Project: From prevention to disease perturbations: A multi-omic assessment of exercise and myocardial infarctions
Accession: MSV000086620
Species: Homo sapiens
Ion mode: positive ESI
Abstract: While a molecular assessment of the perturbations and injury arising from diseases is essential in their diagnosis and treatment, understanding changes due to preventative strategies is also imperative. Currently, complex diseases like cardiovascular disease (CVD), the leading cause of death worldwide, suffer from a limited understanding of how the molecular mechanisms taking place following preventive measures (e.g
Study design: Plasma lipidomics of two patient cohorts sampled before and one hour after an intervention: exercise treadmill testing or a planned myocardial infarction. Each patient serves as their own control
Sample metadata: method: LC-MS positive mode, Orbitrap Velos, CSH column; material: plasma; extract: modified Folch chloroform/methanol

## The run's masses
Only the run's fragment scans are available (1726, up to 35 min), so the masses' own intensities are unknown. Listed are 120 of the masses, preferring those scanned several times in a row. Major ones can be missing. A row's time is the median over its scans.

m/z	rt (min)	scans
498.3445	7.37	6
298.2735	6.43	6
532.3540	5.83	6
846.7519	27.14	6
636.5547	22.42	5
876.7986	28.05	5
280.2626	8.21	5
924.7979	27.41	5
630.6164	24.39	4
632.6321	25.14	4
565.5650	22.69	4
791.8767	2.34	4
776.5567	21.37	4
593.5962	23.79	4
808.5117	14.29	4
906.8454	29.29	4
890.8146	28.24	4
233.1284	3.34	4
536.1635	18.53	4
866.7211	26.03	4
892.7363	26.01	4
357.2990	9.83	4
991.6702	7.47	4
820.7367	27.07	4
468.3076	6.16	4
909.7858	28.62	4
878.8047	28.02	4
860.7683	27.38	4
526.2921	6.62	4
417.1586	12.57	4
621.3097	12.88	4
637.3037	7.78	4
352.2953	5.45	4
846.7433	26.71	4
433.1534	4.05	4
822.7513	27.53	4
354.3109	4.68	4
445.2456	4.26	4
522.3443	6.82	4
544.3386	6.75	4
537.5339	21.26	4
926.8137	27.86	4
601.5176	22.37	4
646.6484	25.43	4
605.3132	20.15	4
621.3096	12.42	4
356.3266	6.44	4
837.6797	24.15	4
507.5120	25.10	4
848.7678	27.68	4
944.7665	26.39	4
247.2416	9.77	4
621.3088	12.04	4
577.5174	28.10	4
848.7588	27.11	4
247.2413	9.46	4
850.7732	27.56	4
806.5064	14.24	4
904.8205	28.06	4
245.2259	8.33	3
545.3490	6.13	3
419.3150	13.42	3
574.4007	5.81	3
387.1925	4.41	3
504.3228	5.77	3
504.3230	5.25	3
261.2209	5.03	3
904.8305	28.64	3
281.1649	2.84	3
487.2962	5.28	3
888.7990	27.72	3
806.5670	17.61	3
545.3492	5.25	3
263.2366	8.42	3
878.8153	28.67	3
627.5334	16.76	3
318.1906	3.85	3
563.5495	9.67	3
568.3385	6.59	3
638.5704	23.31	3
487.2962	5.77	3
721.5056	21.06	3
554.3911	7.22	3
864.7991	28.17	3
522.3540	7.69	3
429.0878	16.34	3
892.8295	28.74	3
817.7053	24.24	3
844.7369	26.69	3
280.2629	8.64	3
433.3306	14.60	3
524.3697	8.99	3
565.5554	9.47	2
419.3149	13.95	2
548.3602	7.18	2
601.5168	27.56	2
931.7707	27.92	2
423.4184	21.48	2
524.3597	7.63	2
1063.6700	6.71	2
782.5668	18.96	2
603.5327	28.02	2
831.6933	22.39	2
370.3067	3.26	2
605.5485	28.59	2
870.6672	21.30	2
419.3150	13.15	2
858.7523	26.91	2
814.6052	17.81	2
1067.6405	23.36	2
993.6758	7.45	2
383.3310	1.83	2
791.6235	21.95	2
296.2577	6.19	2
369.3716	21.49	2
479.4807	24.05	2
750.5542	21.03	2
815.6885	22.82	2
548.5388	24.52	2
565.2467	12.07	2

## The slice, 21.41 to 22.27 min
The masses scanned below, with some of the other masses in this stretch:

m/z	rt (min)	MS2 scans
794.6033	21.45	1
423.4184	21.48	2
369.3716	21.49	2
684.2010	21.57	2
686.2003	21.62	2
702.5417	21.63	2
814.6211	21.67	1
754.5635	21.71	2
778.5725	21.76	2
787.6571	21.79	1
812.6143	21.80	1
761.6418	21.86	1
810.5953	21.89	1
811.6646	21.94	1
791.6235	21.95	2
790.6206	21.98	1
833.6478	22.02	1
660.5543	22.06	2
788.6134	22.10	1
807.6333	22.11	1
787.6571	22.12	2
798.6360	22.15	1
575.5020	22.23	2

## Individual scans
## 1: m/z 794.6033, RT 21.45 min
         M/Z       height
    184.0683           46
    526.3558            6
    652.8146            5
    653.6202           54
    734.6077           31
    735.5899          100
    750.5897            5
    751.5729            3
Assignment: Probably PC O-38:5, C46H84NO7P, as [M+H]+. Confidence 0.78.
Assigned peaks: 653.6202: C45H81O2+; 735.5899: C44H82NO5P+•

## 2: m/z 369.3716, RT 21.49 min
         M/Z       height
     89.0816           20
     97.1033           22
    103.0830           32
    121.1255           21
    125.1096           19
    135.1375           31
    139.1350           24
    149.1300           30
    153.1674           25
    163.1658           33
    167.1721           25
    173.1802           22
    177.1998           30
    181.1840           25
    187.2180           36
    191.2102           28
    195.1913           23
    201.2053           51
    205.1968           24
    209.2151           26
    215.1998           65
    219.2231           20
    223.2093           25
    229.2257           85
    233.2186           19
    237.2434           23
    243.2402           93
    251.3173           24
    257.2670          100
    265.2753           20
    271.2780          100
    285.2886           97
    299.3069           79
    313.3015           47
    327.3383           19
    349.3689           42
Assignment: Best ion formula, uncertain: C24H49O2+. Some main peaks are unassigned, so the spectrum may be mixed.

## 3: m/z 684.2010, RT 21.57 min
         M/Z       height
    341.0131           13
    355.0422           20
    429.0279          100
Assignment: Likely siloxane background ion. This scan alone may not settle the call. Confidence 0.93.

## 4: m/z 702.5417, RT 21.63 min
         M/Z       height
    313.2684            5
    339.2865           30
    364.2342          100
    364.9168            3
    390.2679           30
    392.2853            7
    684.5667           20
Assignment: Best ion formula, uncertain: C39H77NO7P+.

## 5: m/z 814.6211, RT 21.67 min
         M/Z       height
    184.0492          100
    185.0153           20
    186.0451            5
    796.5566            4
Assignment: Best ion formula, uncertain: C46H87NO8P+. What was isolated is the M+2 isotope of that ion. Confidence 0.60.

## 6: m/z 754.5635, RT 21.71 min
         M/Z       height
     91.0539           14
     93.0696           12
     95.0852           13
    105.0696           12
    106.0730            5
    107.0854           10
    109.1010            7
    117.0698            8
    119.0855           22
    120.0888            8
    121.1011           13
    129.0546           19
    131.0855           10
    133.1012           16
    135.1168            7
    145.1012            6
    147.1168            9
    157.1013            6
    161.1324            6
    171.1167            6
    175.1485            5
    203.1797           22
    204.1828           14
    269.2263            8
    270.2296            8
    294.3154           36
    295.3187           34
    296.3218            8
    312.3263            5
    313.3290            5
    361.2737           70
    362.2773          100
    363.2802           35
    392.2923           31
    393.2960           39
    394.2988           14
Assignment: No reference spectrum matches. Formula: undetermined. Fragments with one fitting formula: 171.1167 C13H15+, 161.1324 C12H17+, 157.1013 C12H13+, 147.1168 C11H15+, 145.1012 C11H13+, 135.1168 C10H15+, 133.1012 C10H13+, 131.0855 C10H11+, 129.0546 C6H9O3+, 121.1011 C9H13+, 119.0855 C9H11+, 117.0698 C9H9+, 109.1010 C8H13+, 107.0854 C8H11+, 105.0696 C8H9+, 95.0852 C7H11+, 93.0696 C7H9+, 91.0539 C7H7+.

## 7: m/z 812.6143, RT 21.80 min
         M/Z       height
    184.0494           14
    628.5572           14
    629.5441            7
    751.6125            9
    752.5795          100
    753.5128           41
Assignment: Ion formula C46H87NO8P+; adduct and structure open. This scan alone may not settle the call. Some main peaks are unassigned, so the spectrum may be mixed.

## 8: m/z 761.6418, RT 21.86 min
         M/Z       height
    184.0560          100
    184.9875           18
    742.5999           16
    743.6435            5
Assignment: Best ion formula, uncertain: C43H88N2O6P+. What was isolated is the M+2 isotope of that ion.

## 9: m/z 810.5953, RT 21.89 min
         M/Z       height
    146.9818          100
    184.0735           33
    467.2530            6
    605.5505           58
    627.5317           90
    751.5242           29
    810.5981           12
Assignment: Ion formula C44H86NNaO8P+; adduct and structure open. This scan alone may not settle the call. Confidence 0.92.
Assigned peaks: 146.9818: C2H5NaO4P+; 467.2530: C23H41NaO6P+; 605.5505: C39H73O4+; 751.5242: C41H77NaO8P+; 810.5981: C44H86NNaO8P+ (precursor)

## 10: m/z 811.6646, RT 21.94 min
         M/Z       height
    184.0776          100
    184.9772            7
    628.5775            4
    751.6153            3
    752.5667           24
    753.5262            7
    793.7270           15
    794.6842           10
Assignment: Best ion formula, uncertain: C47H92N2O6P+.

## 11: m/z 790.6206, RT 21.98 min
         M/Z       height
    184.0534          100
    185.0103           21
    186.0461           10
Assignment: Best ion formula, uncertain: C44H87NO8P+. What was isolated is the M+2 isotope of that ion.

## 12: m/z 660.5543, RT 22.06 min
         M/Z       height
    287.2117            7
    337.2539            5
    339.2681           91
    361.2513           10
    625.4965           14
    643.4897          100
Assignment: Best ion formula, uncertain: C41H74NO5+. This scan alone may not settle the call. Some main peaks are unassigned, so the spectrum may be mixed.

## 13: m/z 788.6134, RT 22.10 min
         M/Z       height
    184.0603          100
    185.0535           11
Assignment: Ion C44H87NO8P+, likely [M+H]+ of C44H86NO8P; structure open. Confidence 0.78. Class: Glycerophospholipids.
Assigned peaks: 184.0603: C8H10NO4+

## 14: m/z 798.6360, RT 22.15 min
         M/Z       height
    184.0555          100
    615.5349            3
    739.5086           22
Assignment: Best ion formula, uncertain: C46H89NO7P+. This scan alone may not settle the call. Some main peaks are unassigned, so the spectrum may be mixed.

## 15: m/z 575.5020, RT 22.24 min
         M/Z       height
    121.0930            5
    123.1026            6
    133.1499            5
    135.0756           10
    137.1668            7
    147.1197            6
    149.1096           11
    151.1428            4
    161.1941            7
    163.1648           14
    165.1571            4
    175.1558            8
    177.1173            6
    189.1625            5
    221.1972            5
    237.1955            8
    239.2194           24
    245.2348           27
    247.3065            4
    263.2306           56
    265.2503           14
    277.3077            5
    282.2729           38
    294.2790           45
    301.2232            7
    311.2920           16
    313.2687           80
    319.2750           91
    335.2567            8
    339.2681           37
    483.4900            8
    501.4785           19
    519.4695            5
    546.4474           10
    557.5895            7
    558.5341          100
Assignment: Best ion formula, uncertain: C37H67O4+. Some main peaks are unassigned, so the spectrum may be mixed.

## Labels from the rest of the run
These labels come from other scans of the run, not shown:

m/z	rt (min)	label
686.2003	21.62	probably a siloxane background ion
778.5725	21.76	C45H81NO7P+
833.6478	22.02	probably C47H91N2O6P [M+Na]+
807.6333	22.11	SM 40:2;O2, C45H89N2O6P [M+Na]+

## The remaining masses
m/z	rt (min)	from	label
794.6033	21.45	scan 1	likely PC O-38:5, C46H84NO7P [M+H]+
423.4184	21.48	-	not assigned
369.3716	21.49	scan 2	tentatively C24H49O2+ (the spectrum may be mixed)
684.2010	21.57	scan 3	probably a siloxane background ion
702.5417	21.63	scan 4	tentatively C39H77NO7P+
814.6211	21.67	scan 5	perhaps an isotope peak of C46H87NO8P+
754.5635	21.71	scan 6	not assigned
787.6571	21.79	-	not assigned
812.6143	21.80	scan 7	probably C46H87NO8P+ (the spectrum may be mixed)
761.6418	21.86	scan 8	perhaps an isotope peak of C43H88N2O6P+
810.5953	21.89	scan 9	probably C44H86NNaO8P+
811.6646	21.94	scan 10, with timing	probably [M+H]+ of the molecule that gives 833.6478 (C47H91N2O6P)
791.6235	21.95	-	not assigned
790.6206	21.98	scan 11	perhaps an isotope peak of C44H87NO8P+
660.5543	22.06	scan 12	tentatively C41H74NO5+ (the spectrum may be mixed)
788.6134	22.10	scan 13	probably C44H86NO8P [M+H]+
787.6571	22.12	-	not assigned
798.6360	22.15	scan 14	tentatively C46H89NO7P+ (the spectrum may be mixed)
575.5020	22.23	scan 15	tentatively C37H67O4+ (the spectrum may be mixed)

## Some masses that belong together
- At 22.02 min, 2 masses probably come from one molecule, C47H91N2O6P: 833.6478 [M+Na]+ and 811.6646 [M+H]+.